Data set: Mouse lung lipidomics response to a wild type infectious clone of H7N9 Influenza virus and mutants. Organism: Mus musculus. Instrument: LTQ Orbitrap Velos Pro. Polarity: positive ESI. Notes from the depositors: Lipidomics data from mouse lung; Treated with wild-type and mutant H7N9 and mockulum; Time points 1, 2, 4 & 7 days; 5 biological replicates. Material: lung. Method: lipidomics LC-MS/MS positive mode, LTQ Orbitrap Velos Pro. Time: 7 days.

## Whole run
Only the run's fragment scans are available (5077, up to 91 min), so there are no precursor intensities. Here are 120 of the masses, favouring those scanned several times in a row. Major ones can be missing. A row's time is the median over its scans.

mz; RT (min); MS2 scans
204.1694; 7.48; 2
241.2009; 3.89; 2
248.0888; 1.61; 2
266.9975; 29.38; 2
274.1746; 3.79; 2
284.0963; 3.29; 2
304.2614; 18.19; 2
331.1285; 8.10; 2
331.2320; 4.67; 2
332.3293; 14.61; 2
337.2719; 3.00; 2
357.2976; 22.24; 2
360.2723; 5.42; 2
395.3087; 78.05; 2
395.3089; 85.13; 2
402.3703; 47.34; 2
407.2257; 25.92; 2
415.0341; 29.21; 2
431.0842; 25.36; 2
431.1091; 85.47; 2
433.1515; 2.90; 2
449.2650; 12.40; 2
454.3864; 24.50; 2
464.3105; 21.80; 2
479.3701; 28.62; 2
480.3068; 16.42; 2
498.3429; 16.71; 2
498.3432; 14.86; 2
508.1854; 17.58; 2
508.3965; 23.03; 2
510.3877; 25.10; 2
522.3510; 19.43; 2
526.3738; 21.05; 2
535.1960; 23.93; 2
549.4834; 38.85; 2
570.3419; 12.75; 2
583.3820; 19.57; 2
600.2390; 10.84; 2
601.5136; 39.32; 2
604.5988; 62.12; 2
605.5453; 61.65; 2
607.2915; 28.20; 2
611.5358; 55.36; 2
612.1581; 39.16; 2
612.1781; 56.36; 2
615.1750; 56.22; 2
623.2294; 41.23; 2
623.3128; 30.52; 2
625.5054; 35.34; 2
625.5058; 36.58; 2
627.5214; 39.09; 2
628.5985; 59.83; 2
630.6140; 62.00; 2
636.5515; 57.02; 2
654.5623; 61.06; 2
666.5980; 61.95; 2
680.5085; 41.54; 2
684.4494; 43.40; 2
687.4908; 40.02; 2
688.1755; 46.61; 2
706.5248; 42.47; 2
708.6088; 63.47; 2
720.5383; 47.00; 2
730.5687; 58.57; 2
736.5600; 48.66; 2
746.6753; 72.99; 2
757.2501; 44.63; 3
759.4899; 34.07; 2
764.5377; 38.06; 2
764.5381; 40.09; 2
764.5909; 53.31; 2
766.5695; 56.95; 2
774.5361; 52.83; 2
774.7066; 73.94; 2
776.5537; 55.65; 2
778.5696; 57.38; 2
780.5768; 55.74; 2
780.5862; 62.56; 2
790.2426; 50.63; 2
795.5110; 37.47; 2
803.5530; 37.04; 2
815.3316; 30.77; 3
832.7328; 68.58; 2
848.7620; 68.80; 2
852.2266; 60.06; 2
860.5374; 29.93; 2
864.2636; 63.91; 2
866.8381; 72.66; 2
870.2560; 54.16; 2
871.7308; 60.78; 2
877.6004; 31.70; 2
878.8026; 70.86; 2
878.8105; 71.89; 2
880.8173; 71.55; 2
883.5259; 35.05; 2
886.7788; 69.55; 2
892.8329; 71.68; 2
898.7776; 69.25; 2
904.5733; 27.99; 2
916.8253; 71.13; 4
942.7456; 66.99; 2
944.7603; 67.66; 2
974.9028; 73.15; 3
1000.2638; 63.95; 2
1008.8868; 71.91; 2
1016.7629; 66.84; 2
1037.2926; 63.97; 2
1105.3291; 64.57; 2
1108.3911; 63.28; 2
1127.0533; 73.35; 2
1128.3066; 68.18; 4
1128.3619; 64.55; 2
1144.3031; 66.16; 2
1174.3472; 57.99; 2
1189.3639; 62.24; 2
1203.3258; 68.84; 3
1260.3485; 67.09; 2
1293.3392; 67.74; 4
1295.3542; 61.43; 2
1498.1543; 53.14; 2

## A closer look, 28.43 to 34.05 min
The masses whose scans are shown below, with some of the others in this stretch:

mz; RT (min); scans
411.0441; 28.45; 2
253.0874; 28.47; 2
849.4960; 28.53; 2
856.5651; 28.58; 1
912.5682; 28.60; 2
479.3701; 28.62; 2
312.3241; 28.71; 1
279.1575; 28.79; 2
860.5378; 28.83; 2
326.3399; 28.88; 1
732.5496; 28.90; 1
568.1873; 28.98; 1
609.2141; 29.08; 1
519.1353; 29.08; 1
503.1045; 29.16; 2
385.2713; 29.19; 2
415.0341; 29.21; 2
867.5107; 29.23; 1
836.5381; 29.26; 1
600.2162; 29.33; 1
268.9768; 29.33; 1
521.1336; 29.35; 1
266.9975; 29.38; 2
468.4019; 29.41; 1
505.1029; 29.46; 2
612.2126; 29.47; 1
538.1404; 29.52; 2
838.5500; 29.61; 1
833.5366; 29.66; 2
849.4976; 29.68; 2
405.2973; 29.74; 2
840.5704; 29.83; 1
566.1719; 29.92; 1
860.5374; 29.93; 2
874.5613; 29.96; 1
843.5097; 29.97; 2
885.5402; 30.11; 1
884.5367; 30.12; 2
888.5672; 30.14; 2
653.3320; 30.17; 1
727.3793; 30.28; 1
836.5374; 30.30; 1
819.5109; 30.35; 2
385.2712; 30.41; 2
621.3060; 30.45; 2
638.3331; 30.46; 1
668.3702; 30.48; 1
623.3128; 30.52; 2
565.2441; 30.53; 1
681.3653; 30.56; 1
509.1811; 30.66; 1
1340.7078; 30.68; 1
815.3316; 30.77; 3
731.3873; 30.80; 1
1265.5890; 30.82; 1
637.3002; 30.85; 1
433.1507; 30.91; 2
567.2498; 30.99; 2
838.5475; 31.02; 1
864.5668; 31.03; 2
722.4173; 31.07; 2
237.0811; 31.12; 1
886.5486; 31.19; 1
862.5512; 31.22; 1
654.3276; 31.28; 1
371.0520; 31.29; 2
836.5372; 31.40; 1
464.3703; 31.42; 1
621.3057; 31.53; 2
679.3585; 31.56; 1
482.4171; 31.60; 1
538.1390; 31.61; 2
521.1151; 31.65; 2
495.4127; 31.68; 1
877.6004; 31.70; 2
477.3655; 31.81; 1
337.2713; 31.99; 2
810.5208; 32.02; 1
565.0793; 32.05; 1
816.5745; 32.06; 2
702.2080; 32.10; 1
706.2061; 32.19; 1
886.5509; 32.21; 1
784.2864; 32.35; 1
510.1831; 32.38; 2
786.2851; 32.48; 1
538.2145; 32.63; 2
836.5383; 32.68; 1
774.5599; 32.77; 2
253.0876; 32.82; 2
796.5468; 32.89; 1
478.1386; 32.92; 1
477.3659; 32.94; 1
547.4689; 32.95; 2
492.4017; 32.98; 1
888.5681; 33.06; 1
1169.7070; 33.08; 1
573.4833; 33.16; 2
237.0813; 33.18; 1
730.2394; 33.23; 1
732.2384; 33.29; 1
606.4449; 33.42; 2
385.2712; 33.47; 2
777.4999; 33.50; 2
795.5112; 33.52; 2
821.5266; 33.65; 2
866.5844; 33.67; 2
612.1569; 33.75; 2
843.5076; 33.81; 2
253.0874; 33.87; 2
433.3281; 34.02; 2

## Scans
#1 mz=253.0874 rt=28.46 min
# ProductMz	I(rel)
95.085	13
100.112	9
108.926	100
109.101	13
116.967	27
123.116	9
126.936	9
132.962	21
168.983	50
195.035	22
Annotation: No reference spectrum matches. No confident formula. Small ions: 123.116 C9H15+, 109.101 C8H13+, 95.085 C7H11+.

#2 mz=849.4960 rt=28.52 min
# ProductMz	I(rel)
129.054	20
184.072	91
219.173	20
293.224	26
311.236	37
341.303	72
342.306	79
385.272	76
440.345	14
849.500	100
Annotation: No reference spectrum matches. No confident formula. Small ions: 129.054 C6H9O3+.

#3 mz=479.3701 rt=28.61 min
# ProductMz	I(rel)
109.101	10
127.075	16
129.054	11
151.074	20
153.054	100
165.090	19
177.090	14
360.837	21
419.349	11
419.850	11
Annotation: Best ion formula, uncertain: C29H51O5+.
Annotated peaks:
109.101: C8H13+
127.075: C7H11O2+
129.054: C6H9O3+
151.074: C9H11O2+
153.054: C8H9O3+
165.090: C10H13O2+
177.090: C11H13O2+
419.349: C27H47O3+ loss of C2H4O2

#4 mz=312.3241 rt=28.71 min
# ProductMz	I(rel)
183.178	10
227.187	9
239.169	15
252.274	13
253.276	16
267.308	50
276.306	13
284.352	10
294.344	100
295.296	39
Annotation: Best ion formula, uncertain: C20H42NO+.

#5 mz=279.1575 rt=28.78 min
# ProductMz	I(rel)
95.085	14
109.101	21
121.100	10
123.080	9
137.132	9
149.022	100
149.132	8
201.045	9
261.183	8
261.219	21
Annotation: C16H23O4+; most likely C16H22O4 as [M+H]+. No structure assigned. Class: Benzene and substituted derivatives.
Annotated peaks:
95.085: C7H11+ loss of C9H12O4
109.101: C8H13+ loss of C8H10O4
121.100: C9H13+ loss of C7H10O4
123.080: C8H11O+ loss of C8H12O3
137.132: C10H17+ loss of C6H6O4
149.022: C8H5O3+ loss of C8H18O
149.132: C11H17+ loss of C5H6O4

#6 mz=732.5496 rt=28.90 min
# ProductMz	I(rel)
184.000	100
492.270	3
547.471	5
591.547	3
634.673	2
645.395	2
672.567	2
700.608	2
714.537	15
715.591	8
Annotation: Best ion formula, uncertain: C40H79NO8P+.
Annotated peaks:
184.000: C3H7NO6P+
714.537: C40H77NO7P+ loss of H2O

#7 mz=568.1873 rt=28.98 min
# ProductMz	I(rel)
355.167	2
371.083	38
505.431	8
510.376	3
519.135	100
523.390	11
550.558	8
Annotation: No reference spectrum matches. Candidate ion formulas, none certain: C40H26NO3+ 0.11.

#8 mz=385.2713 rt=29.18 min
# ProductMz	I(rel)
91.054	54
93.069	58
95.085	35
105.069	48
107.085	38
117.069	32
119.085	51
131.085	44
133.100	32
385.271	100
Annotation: Composition C25H37O3+; not identified further.
Annotated peaks:
91.054: C7H7+
93.069: C7H9+
95.085: C7H11+
105.069: C8H9+
107.085: C8H11+
117.069: C9H9+
119.085: C9H11+
131.085: C10H11+
133.100: C10H13+
385.271: C25H37O3+ (precursor)

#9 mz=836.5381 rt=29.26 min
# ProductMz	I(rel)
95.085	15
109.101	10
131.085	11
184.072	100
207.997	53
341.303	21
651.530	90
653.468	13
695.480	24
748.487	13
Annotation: Level 3: PS 40:6 | C46H78NO10P | [M+H]+. Only the total of carbons and double bonds is known.
Annotated peaks:
95.085: C7H11+
109.101: C8H13+
131.085: C10H11+
341.303: C21H41O3+
695.480: C36H72O10P+ loss of C10H7N
748.487: C42H71NO8P+ loss of C4H8O2

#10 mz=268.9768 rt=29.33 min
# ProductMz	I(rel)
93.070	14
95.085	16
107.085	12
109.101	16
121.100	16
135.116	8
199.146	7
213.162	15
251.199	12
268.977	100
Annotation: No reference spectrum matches. No confident formula.

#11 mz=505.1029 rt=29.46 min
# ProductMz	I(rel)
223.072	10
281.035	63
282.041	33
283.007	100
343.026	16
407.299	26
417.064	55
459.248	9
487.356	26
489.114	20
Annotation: Likely siloxane background ion. This scan alone may not settle the call.

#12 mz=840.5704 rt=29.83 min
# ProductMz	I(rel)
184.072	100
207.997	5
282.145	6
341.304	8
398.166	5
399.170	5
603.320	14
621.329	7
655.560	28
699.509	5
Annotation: C46H83NO10P+; most likely C46H82NO10P as [M+H]+. No structure assigned. Class: Glycerophospholipids.
Annotated peaks:
184.072: C5H15NO4P+
282.145: C11H25NO5P+
341.304: C21H41O3+
399.170: C23H28O4P+
655.560: C43H75O4+ loss of C3H8NO6P
699.509: C43H72O5P+

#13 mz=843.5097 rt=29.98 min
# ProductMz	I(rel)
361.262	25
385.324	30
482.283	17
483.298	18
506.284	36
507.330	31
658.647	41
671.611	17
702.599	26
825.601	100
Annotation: Best ion formula, uncertain: C48H76O10P+. Another ion of the same compound would help confirm this.

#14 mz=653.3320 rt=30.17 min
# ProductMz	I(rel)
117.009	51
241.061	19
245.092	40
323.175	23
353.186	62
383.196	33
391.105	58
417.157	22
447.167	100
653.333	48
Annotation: Best ion formula, uncertain: C34H55O8P2+.
Annotated peaks:
241.061: C11H14O4P+
245.092: C11H18O4P+
323.175: C18H28O3P+
353.186: C19H30O4P+
383.196: C20H32O5P+
391.105: C16H25O7P2+
417.157: C19H31O6P2+
447.167: C20H33O7P2+
653.333: C34H55O8P2+ (precursor)

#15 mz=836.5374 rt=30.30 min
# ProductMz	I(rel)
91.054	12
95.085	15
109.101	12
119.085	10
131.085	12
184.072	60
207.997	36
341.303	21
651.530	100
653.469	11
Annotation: PS 40:6, C46H78NO10P, [M+H]+; phosphatidylserine by its class-specific fragments. Only the total of carbons and double bonds is known.
Annotated peaks:
91.054: C7H7+
95.085: C7H11+
109.101: C8H13+
119.085: C9H11+
131.085: C10H11+
341.303: C21H41O3+

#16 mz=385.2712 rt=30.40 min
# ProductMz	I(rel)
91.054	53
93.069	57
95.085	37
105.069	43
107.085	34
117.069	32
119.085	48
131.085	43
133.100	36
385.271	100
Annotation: Composition C25H37O3+; not identified further.
Annotated peaks:
91.054: C7H7+
93.069: C7H9+
95.085: C7H11+
105.069: C8H9+
107.085: C8H11+
117.069: C9H9+
119.085: C9H11+
131.085: C10H11+
133.100: C10H13+
385.271: C25H37O3+ (precursor)

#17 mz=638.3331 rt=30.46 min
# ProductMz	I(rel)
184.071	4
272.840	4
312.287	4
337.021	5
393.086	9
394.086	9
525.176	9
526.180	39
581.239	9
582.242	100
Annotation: Best ion formula, uncertain: C33H54NO7P2+. Another ion of the same compound would help confirm this. Some main peaks are unassigned, so the spectrum may be mixed.

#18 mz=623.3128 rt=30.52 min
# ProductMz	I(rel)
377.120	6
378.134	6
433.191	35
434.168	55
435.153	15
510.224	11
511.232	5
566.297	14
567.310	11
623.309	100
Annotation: Best ion formula, uncertain: C33H51O7P2+. What was isolated is the M+2 isotope of that ion.

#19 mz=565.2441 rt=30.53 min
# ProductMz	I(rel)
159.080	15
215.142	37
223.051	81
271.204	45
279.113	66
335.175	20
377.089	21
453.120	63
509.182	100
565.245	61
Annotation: Best ion formula, uncertain: C29H43O7P2+.
Annotated peaks:
159.080: C11H11O+
215.142: C15H19O+
223.051: C11H12O3P+
271.204: C19H27O+
279.113: C15H20O3P+
335.175: C19H28O3P+
377.089: C15H23O7P2+ loss of C14H20
453.120: C21H27O7P2+ loss of C8H16
509.182: C25H35O7P2+ loss of C4H8
565.245: C29H43O7P2+ (precursor)

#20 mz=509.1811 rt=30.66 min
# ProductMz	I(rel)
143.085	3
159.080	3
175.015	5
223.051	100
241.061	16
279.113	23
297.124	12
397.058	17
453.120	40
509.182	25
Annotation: Likely metal adduct ion.

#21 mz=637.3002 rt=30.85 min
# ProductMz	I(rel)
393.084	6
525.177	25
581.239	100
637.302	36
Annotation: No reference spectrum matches. Candidate ion formulas, none certain: C29H49O15+ 0.41; C27H50NaO15+ 0.09. Neutral losses: C4H8 to 581.239.

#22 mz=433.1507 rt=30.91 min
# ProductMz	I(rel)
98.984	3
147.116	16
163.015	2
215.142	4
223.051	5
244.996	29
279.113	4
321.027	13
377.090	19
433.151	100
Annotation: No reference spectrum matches. Candidate ion formulas, none certain: C19H31O7P2+ 0.27. Neutral losses: C4H8 to 377.090. Small ions: 147.116 C11H15+.

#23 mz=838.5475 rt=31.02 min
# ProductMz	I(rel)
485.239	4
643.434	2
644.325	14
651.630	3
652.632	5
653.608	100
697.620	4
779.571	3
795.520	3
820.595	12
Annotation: Tentatively the lipid PS 40:6 (C46H78NO10P, [M+H]+). What was isolated is the M+2 isotope of that ion.

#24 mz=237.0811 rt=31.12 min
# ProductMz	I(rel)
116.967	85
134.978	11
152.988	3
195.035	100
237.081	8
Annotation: Likely inorganic or metal-containing ion.

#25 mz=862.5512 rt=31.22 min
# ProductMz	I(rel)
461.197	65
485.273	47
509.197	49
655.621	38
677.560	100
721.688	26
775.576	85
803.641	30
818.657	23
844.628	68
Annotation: Composition C46H82NNaO10P+; not identified further. This scan alone may not settle the call.

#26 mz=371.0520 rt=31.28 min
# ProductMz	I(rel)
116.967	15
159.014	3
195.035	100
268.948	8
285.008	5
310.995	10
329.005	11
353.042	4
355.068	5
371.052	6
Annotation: Likely metal adduct ion. This scan alone may not settle the call.

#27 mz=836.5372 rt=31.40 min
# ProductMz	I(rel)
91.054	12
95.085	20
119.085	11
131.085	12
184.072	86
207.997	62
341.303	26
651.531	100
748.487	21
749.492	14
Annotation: [M+H]+ of PS 40:6, C46H78NO10P (rule-based lipid annotation). Only the total of carbons and double bonds is known.
Annotated peaks:
91.054: C7H7+
95.085: C7H11+
119.085: C9H11+
131.085: C10H11+
341.303: C21H41O3+
748.487: C42H71NO8P+ loss of C4H8O2

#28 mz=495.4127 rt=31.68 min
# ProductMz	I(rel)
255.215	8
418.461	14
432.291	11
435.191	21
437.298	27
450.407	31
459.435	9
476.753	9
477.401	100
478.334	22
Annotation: Best ion formula, uncertain: C29H55N2O4+.

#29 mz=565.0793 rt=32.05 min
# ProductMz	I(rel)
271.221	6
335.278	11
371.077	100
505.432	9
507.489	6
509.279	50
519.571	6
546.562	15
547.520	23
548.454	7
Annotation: Best ion formula, uncertain: C16H27N2O16P2+.

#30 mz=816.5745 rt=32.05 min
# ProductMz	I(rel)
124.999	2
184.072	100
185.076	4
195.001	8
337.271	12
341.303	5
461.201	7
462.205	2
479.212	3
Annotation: Probably PC 36:3;O2, C44H82NO10P, as [M+H]+.
Annotated peaks:
184.072: C5H15NO4P+
337.271: C21H37O3+
341.303: C21H41O3+

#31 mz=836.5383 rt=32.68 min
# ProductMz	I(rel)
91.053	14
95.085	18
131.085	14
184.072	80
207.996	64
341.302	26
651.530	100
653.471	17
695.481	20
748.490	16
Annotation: phosphatidylserine; PS 40:6; C46H78NO10P; [M+H]+. Only the total of carbons and double bonds is known.
Annotated peaks:
91.053: C7H7+
95.085: C7H11+
131.085: C10H11+
341.302: C21H41O3+
653.471: C34H70O9P+ loss of C12H9NO
695.481: C36H72O10P+ loss of C10H7N
748.490: C42H71NO8P+ loss of C4H8O2

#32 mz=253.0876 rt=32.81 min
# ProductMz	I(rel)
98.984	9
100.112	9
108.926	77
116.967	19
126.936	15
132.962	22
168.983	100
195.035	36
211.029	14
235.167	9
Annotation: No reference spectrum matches. No confident formula.

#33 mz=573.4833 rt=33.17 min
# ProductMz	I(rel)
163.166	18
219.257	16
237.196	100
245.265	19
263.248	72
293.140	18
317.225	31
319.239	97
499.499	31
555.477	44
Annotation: Best ion formula, uncertain: C37H65O4+. Some main peaks are unassigned, so the spectrum may be mixed.

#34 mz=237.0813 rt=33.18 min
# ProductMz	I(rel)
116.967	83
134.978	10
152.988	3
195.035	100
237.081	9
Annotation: Likely inorganic or metal-containing ion.

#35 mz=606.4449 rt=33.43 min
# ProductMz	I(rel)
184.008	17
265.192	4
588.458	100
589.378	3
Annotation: Best ion formula, uncertain: C32H65NO7P+. Some main peaks are unassigned, so the spectrum may be mixed.

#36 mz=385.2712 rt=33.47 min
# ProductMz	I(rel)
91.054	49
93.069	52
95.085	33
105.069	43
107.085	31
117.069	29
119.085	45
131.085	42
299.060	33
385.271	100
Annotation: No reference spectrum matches. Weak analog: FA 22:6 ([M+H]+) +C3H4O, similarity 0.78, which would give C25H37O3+. No confident formula. Small ions: 131.085 C10H11+, 119.085 C9H11+, 117.069 C9H9+, 107.085 C8H11+, 105.069 C8H9+, 95.085 C7H11+, 93.069 C7H9+, 91.054 C7H7+. Possible markers: 91.054 (benzyl or tropylium).

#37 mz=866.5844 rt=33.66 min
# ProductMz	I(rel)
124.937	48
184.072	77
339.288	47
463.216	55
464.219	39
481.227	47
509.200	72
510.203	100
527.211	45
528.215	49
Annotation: Best ion formula, uncertain: C48H85NO10P+.

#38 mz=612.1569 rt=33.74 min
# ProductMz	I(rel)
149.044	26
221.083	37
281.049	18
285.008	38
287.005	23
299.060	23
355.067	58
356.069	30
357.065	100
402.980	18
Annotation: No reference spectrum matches. No confident formula. Small ions: 149.044 C5H9O5+.

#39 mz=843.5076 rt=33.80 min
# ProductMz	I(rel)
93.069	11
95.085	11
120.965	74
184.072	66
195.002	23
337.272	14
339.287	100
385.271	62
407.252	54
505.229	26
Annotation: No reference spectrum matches. No confident formula. Small ions: 95.085 C7H11+, 93.069 C7H9+.

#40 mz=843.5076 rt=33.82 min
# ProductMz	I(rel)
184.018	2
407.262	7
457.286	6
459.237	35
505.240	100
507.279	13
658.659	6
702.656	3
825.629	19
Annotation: Best ion formula, uncertain: C46H77NaO10P+. This scan alone may not settle the call.

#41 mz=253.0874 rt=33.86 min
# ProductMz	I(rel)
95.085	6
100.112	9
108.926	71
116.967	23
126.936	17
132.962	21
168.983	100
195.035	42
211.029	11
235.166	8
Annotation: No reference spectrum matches. No confident formula. Small ions: 95.085 C7H11+.

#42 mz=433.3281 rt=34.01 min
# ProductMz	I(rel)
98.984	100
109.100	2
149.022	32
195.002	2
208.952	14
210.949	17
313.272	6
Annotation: Best ion formula, uncertain: C27H45O4+. Some main peaks are unassigned, so the spectrum may be mixed.

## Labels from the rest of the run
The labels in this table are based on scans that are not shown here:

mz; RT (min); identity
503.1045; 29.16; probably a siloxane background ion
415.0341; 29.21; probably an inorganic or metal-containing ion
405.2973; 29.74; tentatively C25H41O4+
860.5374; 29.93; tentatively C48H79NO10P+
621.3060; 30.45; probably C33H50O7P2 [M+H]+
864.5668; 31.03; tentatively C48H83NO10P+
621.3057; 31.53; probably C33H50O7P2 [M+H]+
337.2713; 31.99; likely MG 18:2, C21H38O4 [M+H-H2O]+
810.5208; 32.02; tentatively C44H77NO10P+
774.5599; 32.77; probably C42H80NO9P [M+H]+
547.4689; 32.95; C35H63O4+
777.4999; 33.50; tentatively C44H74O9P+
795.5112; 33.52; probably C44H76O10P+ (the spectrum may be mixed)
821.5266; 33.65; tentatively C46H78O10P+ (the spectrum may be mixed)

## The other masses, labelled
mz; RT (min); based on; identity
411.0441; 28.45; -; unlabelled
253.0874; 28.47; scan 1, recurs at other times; unlabelled (perhaps background, or a peak's tail)
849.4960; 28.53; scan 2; unlabelled
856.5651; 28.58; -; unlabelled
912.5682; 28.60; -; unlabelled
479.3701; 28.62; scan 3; tentatively C29H51O5+
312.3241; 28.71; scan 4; tentatively C20H42NO+
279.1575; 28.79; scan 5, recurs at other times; probably C16H22O4 [M+H]+ (perhaps background, or a peak's tail)
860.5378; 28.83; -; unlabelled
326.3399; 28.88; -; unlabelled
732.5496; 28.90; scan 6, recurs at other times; tentatively C40H79NO8P+ (perhaps background, or a peak's tail)
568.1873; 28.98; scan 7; unlabelled
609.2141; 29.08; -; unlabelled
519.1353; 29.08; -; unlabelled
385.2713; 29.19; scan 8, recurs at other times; C25H37O3+ (perhaps background, or a peak's tail)
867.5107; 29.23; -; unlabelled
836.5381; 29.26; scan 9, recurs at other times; PS 40:6, C46H78NO10P [M+H]+ (perhaps background, or a peak's tail)
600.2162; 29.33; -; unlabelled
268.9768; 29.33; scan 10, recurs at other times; unlabelled (perhaps background, or a peak's tail)
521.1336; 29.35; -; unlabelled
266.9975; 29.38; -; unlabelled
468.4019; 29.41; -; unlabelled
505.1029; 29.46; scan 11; probably a siloxane background ion
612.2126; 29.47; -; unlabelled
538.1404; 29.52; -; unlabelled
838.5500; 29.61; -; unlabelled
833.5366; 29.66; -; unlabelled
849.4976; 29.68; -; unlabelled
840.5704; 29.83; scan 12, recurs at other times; probably C46H82NO10P [M+H]+ (perhaps background, or a peak's tail)
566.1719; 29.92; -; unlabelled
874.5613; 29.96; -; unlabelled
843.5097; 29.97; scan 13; tentatively C48H76O10P+
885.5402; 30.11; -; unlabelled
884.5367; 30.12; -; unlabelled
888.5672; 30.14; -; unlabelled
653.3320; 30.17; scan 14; tentatively C34H55O8P2+
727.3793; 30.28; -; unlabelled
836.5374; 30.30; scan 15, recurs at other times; PS 40:6, C46H78NO10P [M+H]+ (perhaps background, or a peak's tail)
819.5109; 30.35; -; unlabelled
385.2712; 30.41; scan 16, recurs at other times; C25H37O3+ (perhaps background, or a peak's tail)
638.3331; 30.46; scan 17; tentatively C33H54NO7P2+ (the spectrum may be mixed)
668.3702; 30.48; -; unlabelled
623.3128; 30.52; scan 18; perhaps an isotope peak of C33H51O7P2+
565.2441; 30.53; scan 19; tentatively C29H43O7P2+
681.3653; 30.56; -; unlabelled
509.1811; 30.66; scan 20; probably a metal adduct ion
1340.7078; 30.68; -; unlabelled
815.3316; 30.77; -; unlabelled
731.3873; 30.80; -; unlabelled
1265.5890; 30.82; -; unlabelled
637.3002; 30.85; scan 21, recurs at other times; unlabelled (perhaps background, or a peak's tail)
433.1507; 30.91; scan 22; unlabelled
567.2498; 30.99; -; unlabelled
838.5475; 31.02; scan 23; perhaps an isotope peak of C46H79NO10P+
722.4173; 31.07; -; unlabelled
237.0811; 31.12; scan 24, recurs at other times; probably an inorganic or metal-containing ion (perhaps background, or a peak's tail)
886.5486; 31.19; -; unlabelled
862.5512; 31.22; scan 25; probably C46H82NNaO10P+
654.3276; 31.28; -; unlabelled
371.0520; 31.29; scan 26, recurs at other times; probably a metal adduct ion (perhaps background, or a peak's tail)
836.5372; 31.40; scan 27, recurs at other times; PS 40:6, C46H78NO10P [M+H]+ (perhaps background, or a peak's tail)
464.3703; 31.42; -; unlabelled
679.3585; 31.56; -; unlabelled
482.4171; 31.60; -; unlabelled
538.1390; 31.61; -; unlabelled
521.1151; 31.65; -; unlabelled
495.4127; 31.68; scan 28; tentatively C29H55N2O4+
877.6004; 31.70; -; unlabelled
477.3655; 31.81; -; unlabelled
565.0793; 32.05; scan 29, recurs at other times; tentatively C16H27N2O16P2+ (perhaps background, or a peak's tail)
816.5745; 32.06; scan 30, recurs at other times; likely PC 36:3;O2, C44H82NO10P [M+H]+ (perhaps background, or a peak's tail)
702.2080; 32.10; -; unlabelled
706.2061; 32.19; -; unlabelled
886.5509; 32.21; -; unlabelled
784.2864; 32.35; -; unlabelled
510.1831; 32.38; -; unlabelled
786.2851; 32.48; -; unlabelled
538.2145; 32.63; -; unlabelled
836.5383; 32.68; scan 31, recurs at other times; PS 40:6, C46H78NO10P [M+H]+ (perhaps background, or a peak's tail)
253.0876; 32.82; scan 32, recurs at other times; unlabelled (perhaps background, or a peak's tail)
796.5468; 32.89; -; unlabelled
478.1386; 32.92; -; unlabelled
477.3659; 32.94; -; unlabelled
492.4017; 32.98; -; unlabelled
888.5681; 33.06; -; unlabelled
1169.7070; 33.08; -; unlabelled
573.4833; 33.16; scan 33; tentatively C37H65O4+ (the spectrum may be mixed)
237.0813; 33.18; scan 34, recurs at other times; probably an inorganic or metal-containing ion (perhaps background, or a peak's tail)
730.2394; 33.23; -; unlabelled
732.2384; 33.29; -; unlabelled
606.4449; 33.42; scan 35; tentatively C32H65NO7P+ (the spectrum may be mixed)
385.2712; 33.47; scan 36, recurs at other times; unlabelled (perhaps background, or a peak's tail)
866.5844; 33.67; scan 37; tentatively C48H85NO10P+
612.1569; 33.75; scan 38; unlabelled
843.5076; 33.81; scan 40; tentatively C46H77NaO10P+
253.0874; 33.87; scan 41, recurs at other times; unlabelled (perhaps background, or a peak's tail)
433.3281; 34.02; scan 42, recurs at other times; tentatively C27H45O4+ (the spectrum may be mixed) (perhaps background, or a peak's tail)